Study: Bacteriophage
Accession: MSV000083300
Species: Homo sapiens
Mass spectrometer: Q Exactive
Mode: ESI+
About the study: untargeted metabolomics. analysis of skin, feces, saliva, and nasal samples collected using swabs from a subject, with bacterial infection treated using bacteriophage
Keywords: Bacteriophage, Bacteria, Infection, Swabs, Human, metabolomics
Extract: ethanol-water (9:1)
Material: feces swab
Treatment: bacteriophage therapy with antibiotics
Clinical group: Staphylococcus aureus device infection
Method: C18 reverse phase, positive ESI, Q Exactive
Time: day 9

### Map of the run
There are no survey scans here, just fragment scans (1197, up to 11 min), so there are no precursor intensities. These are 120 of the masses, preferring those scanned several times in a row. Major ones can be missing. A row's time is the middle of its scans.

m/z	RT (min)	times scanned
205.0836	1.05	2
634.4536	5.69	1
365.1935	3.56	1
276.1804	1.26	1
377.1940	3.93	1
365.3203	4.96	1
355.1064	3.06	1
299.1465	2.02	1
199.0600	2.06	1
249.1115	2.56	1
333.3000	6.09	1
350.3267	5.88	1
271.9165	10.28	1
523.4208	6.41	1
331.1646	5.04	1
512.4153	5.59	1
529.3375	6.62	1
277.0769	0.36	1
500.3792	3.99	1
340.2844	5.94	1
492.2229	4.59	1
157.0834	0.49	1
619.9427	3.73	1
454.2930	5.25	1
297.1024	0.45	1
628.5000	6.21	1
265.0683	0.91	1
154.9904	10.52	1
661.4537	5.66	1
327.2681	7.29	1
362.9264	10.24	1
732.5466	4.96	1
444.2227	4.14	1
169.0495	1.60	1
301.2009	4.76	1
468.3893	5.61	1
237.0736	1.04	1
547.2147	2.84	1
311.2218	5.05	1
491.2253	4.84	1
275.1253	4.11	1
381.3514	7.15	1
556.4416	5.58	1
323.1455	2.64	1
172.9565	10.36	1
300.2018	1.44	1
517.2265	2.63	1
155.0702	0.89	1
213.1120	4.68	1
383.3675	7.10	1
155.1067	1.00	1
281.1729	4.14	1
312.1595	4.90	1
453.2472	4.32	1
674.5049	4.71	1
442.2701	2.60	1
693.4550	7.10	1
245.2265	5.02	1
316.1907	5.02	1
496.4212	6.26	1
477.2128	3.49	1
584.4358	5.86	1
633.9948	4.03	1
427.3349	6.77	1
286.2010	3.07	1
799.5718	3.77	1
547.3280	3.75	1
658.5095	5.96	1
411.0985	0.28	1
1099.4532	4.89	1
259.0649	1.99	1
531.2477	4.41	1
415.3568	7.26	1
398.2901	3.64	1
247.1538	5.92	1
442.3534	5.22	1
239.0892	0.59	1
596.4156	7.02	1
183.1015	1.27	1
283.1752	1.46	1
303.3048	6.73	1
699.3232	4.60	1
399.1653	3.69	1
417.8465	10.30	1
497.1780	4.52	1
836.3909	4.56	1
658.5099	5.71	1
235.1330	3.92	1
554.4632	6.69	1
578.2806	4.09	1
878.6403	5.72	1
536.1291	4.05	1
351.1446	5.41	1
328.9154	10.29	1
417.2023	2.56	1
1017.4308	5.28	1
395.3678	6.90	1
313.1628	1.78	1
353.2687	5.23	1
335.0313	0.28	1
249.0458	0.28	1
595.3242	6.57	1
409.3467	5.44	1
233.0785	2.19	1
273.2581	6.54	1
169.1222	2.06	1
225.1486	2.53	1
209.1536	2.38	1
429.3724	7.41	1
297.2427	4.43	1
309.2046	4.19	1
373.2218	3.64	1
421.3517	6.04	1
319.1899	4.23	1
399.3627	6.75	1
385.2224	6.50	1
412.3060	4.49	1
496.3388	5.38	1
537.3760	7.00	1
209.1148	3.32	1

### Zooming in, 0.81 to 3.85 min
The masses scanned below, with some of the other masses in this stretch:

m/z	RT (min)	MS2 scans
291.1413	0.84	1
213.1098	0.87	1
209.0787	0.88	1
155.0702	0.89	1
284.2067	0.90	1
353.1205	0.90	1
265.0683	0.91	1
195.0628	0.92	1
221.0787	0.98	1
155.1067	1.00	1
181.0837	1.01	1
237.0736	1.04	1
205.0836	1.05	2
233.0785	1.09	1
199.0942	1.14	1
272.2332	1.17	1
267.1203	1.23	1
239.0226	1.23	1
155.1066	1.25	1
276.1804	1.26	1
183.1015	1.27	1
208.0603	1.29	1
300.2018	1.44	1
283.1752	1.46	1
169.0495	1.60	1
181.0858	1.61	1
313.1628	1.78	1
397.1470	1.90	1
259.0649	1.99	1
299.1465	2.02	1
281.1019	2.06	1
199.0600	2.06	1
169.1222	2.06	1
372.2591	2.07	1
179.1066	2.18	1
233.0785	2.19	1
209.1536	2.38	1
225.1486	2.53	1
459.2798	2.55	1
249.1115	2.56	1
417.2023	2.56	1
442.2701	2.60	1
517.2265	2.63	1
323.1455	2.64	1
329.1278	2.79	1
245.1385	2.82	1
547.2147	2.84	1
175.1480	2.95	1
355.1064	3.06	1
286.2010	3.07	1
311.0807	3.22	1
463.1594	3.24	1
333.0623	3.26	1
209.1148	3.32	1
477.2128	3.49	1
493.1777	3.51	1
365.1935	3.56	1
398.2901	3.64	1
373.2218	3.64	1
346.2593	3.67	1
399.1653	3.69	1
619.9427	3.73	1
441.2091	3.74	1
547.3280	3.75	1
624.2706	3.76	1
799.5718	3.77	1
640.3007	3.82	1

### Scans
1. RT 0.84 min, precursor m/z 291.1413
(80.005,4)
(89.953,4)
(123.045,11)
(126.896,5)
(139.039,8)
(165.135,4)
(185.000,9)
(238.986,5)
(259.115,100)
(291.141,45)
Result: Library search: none. Candidate ion formulas, none certain: C17H23O2S+ 0.30. Losses from the precursor: CH4O to 259.115. Fragments with one fitting formula: 123.045 C7H7O2+.

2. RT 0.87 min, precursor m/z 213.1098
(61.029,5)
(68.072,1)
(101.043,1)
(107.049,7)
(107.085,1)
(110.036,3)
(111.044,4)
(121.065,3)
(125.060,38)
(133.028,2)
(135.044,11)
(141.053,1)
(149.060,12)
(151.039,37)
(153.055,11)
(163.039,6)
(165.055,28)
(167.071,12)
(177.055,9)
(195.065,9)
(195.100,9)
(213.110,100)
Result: Ion formula probably C9H18NaO4+. The call may need more than this one scan.

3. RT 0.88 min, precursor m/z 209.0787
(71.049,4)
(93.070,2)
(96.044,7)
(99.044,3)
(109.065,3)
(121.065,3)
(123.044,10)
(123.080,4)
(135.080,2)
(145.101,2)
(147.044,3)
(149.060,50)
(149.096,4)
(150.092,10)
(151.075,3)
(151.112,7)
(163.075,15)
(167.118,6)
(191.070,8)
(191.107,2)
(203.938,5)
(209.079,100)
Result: Ion formula probably C9H14NaO4+. A better scan would help confirm this. Confidence 0.74.
Peaks:
- 209.079 C9H14NaO4+ (precursor)
- 151.075 C9H11O2+
- 149.060 C9H9O2+
- 135.080 C9H11O+
- 123.080 C8H11O+ loss of CH3NaO3
- 123.044 C7H7O2+
- 121.065 C8H9O+
- 109.065 C7H9O+
- 99.044 C5H7O2+
- 93.070 C7H9+
- 71.049 C4H7O+

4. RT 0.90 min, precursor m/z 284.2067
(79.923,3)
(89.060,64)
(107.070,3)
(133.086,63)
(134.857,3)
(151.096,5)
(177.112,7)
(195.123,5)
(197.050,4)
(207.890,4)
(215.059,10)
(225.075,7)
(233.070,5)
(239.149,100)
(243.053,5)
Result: Tentatively 3,6,9,12,15-Pentaoxaheptadecan-1-ol, CCOCCOCCOCCOCCOCCO (C12H26O6, [M+NH4]+). Confidence 0.53. Class: Organooxygen compounds.
Peaks:
- 239.149 C10H23O6+ loss of C2H7N
- 195.123 C8H19O5+ loss of C4H11NO
- 151.096 C6H15O4+
- 133.086 C6H13O3+
- 89.060 C4H9O2+
Structure candidates for C12H26O6 [M+NH4]+, most likely first:
- 3,6,9,12,15-Pentaoxaheptadecan-1-ol, CCOCCOCCOCCOCCOCCO: 53%
- something else: 47%

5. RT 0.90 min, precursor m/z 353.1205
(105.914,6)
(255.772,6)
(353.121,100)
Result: Ion formula probably C13H25N2O5S2+. A better scan would help confirm this.

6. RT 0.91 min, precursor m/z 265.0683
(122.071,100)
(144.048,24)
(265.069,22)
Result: The ion is C11H14NaO6+. Another ion of the same compound would help confirm this.

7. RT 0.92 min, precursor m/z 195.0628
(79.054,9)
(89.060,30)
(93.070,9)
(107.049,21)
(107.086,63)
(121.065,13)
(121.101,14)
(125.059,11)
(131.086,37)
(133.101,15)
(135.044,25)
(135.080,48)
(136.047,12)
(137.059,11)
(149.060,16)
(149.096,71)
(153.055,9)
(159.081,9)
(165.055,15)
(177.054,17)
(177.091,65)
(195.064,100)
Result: Ion formula probably C8H12NaO4+.

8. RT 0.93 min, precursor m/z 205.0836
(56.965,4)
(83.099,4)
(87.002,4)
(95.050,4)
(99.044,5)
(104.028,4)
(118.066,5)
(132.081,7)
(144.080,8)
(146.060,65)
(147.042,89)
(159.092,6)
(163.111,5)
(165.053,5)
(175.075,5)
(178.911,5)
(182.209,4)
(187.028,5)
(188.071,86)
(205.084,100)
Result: Ion formula probably C10H14NaO3+. A better scan would help confirm this.

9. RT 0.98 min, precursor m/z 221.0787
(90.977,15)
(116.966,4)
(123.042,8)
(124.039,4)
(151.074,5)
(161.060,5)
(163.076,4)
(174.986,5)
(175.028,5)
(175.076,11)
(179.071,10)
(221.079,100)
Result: Ion formula probably C10H14NaO4+. A better scan would help confirm this.

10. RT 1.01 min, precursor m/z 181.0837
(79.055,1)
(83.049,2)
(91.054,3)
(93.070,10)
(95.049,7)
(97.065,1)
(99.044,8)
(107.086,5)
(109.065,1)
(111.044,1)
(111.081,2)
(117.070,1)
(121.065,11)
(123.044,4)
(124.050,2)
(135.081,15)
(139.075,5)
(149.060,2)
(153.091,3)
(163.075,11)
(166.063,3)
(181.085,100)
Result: Ion formula probably C8H14NaO3+. The call may need more than this one scan. Confidence 0.72.
Peaks:
- 181.085 C8H14NaO3+ (precursor)
- 139.075 C8H11O2+
- 121.065 C8H9O+
- 111.081 C7H11O+ loss of CH3NaO2
- 111.044 C6H7O2+
- 109.065 C7H9O+
- 107.086 C8H11+
- 99.044 C5H7O2+ loss of C3H7NaO
- 97.065 C6H9O+ loss of C2H5NaO2
- 95.049 C6H7O+
- 93.070 C7H9+
- 91.054 C7H7+
- 83.049 C5H7O+ loss of C3H7NaO2
- 79.055 C6H7+

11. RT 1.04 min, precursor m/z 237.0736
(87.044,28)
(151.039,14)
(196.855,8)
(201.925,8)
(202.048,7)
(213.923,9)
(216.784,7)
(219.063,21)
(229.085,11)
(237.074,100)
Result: Ion formula probably C10H14NaO5+. Confidence 0.50.
Peaks:
- 237.074 C10H14NaO5+ (precursor)
- 219.063 C10H12NaO4+ loss of H2O
- 151.039 C8H7O3+
- 87.044 C4H7O2+

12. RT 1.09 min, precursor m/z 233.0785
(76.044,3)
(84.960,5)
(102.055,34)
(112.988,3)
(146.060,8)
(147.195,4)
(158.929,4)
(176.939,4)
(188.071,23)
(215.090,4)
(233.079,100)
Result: Reads as inorganic or metal-containing ion. A better scan would help confirm this. Confidence 0.78.

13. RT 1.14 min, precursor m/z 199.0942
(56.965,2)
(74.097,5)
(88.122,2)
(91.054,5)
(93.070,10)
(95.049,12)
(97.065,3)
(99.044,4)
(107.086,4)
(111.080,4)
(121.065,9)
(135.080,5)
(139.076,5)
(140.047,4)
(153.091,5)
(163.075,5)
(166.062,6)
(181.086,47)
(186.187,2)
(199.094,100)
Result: Ion formula probably C8H16NaO4+. Another ion of the same compound would help confirm this.

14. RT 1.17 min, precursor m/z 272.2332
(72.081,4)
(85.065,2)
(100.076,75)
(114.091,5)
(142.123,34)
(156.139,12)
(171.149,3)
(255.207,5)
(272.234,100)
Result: Ion C14H30N3O2+, likely [M+H]+ of C14H29N3O2; structure open. Confidence 0.82.
Peaks:
- 272.234 C14H30N3O2+ (precursor)
- 255.207 C14H27N2O2+ loss of NH3
- 156.139 C9H18NO+
- 142.123 C8H16NO+
- 114.091 C6H12NO+
- 100.076 C5H10NO+
- 72.081 C4H10N+
Structure candidates for C14H29N3O2 [M+H]+, most likely first:
- CCCCC(=O)NCCCCNCCCNC(C)=O (in silico): 16%
- CCCCC(=O)NCCCNCCCCNC(C)=O (in silico): 5%
- something else: 79%

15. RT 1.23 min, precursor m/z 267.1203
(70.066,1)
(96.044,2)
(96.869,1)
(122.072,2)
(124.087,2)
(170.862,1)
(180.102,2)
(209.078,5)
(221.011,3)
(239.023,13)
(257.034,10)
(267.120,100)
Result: Ion formula probably C12H20NaO5+. Another ion of the same compound would help confirm this.

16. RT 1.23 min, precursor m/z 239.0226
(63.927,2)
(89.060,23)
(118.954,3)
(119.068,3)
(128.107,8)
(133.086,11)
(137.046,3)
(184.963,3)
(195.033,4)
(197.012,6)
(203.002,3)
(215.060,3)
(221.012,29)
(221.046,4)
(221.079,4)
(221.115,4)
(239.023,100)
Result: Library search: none. Formula: undetermined. Losses from the precursor: H2O to 221.012, 2 H2O to 203.002, C2H2O to 197.012, CO2 to 195.033. Fragments with one fitting formula: 137.046 C5H5N4O+, 89.060 C4H9O2+. Commonly read as 89.060 (polyethylene glycol unit), though other structures fit.

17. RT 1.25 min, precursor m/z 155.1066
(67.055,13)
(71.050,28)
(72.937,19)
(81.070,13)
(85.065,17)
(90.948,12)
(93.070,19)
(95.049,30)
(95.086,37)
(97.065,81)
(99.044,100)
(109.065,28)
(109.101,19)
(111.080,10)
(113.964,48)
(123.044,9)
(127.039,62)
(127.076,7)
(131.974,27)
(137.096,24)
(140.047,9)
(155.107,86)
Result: Ion C9H15O2+, likely [M+H]+ of C9H14O2; structure open. Confidence 0.86.
Peaks:
- 155.107 C9H15O2+ (precursor)
- 137.096 C9H13O+ loss of H2O
- 127.076 C7H11O2+ loss of C2H4
- 111.080 C7H11O+ loss of C2H4O
- 109.101 C8H13+ loss of CH2O2
- 109.065 C7H9O+ loss of C2H6O
- 99.044 C5H7O2+ loss of C4H8
- 97.065 C6H9O+ loss of C3H6O
- 95.086 C7H11+ loss of C2H4O2
- 95.049 C6H7O+ loss of C3H8O
- 93.070 C7H9+ loss of C2H6O2
- 85.065 C5H9O+ loss of C4H6O
- 81.070 C6H9+ loss of C3H6O2
- 71.050 C4H7O+ loss of C5H8O
- 67.055 C5H7+ loss of C4H8O2

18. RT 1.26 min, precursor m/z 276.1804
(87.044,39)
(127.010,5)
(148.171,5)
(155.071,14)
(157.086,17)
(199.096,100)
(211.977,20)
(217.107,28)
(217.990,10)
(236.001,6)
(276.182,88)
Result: The ion is C13H26NO5+. Confidence 0.98.
Peaks:
- 276.182 C13H26NO5+ (precursor)
- 217.107 C10H17O5+ loss of C3H9N
- 199.096 C10H15O4+
- 157.086 C8H13O3+
- 87.044 C4H7O2+
Structure candidates for C13H26NO5 [M]+, most likely first:
- C[N+](C)(C)CCOC(=O)CC(O)CCCCC(=O)O (in silico): 13%
- something else: 87%

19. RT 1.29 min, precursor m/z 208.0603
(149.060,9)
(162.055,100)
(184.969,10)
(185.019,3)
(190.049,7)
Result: Ion C10H10NO4+, likely [M+H]+ of C10H9NO4; structure open. Confidence 0.98.
Peaks:
- 190.049 C10H8NO3+ loss of H2O
- 162.055 C9H8NO2+ loss of CH2O2
- 149.060 C9H9O2+ loss of CHNO2

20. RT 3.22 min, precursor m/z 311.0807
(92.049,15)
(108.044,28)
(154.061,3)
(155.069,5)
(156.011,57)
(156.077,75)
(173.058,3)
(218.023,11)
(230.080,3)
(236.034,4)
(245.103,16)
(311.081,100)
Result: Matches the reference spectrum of Sulfadimethoxine. Formula C12H14N4O4S, ion [M+H]+, structure O=S(=O)(Nc1cc(OC)nc(OC)n1)c1ccc(N)cc1. Belongs to Benzenoids / Benzene and substituted derivatives.
Peaks:
- 311.081 C12H15N4O4S+ (precursor)
- 245.103 C12H13N4O2+ loss of H2O2S
- 218.023 C6H8N3O4S+ loss of C6H7N
- 156.077 C6H10N3O2+
- 156.011 C6H6NO2S+
- 154.061 C6H8N3O2+
- 108.044 C6H6NO+
- 92.049 C6H6N+

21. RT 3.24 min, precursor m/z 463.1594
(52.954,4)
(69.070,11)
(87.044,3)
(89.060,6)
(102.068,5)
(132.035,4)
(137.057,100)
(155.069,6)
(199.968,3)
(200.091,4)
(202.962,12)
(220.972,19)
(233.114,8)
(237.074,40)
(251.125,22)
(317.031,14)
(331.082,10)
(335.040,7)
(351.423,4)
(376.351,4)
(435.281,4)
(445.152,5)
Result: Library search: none. Formula: undetermined. Fragments with one fitting formula: 89.060 C4H9O2+, 69.070 C5H9+.

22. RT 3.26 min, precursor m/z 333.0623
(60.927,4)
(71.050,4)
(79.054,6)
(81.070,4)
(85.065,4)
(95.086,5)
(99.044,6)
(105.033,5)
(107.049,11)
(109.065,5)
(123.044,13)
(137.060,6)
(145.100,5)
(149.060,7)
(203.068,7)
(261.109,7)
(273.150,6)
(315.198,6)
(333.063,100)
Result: Appears at about the same time as scan 20, and the two masses fit one molecule, C12H14N4O4S, as [M+H]+ there and [M+Na]+ here. Likely Sulfadimethoxine, COc1cc(NS(=O)(=O)c2ccc(N)cc2)nc(OC)n1 (C12H14N4O4S, [M+Na]+). Confidence 0.73. Class: Benzene and substituted derivatives. Another ion of the same compound would help confirm this.
Peaks:
- 333.063 C12H14N4NaO4S+ (precursor)
- 203.068 C10H12NaO3+
- 149.060 C9H9O2+
- 137.060 C8H9O2+
- 123.044 C7H7O2+
- 109.065 C7H9O+
- 107.049 C7H7O+
- 105.033 C7H5O+
- 99.044 C5H7O2+
- 95.086 C7H11+
- 85.065 C5H9O+
- 81.070 C6H9+
- 79.054 C6H7+
- 71.050 C4H7O+

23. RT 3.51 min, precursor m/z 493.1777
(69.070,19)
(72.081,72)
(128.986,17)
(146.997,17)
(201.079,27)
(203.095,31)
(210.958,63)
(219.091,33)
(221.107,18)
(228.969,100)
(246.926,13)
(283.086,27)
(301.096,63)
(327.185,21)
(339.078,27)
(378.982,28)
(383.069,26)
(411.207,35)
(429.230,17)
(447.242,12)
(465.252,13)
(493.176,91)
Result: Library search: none. Formula: undetermined. Fragments with one fitting formula: 72.081 C4H10N+, 69.070 C5H9+.

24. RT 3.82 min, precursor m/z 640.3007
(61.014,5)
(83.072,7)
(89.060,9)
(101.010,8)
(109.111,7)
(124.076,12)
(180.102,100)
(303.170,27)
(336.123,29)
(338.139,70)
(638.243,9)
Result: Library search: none. Formula: undetermined. Fragments with one fitting formula: 124.076 C7H10NO+, 89.060 C4H9O2+.

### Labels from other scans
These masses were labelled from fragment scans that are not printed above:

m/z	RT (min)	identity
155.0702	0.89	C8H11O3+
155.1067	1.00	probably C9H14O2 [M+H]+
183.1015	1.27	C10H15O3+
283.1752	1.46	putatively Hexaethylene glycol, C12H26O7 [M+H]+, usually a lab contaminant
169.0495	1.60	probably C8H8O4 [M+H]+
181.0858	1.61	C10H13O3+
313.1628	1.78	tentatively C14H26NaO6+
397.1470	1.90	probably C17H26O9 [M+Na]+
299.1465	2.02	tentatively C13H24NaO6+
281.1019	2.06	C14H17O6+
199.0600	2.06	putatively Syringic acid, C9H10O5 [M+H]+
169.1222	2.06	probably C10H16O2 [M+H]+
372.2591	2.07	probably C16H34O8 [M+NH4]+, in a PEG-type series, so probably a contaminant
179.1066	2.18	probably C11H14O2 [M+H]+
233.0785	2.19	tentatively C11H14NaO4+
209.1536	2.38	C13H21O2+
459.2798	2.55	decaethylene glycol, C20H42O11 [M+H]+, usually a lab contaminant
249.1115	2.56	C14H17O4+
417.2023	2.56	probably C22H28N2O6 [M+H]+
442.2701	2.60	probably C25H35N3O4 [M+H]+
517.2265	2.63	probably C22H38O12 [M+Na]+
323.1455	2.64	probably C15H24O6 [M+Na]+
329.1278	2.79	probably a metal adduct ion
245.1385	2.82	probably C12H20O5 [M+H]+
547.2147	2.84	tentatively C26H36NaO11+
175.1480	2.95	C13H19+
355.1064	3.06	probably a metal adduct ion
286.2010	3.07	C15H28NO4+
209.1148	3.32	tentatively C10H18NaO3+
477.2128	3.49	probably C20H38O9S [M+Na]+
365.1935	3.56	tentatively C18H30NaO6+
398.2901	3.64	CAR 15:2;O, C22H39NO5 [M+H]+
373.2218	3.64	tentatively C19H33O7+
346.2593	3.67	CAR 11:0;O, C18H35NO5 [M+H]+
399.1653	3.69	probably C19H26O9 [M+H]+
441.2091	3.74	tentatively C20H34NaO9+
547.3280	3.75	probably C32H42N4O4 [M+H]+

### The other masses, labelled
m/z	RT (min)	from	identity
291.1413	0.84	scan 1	no label
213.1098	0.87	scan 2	tentatively C9H18NaO4+
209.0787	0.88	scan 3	tentatively C9H14NaO4+
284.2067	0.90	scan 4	tentatively 3,6,9,12,15-Pentaoxaheptadecan-1-ol, C12H26O6 [M+NH4]+, usually a lab contaminant
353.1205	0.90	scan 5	tentatively C13H25N2O5S2+
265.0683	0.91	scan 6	probably C11H14NaO6+
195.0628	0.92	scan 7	tentatively C8H12NaO4+
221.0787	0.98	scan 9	tentatively C10H14NaO4+
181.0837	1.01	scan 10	tentatively C8H14NaO3+
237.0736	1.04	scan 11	tentatively C10H14NaO5+
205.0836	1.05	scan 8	tentatively C10H14NaO3+
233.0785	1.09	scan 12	probably an inorganic or metal-containing ion
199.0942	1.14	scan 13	tentatively C8H16NaO4+
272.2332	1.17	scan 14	probably C14H29N3O2 [M+H]+
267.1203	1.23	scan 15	tentatively C12H20NaO5+
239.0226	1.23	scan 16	no label
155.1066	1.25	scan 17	probably C9H14O2 [M+H]+
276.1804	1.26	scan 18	C13H26NO5+
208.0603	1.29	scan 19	probably C10H9NO4 [M+H]+
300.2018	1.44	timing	probably [M+NH4]+ of the molecule that gives 283.1752 (putatively Hexaethylene glycol), usually a lab contaminant
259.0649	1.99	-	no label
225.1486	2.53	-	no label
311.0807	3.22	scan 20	putatively Sulfadimethoxine, C12H14N4O4S [M+H]+, often an added standard
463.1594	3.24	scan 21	no label
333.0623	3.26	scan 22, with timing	probably [M+Na]+ of the molecule that gives 311.0807 (putatively Sulfadimethoxine), often an added standard
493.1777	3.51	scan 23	no label
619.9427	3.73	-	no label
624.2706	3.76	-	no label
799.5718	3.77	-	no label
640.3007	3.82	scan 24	no label

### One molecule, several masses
- At 1.46 min, 2 masses probably come from one molecule, putatively Hexaethylene glycol (C12H26O7), usually a lab contaminant: 283.1752 [M+H]+ and 300.2018 [M+NH4]+.
- At 3.22 min, 2 masses probably come from one molecule, putatively Sulfadimethoxine (C12H14N4O4S), often an added standard: 311.0807 [M+H]+ and 333.0623 [M+Na]+.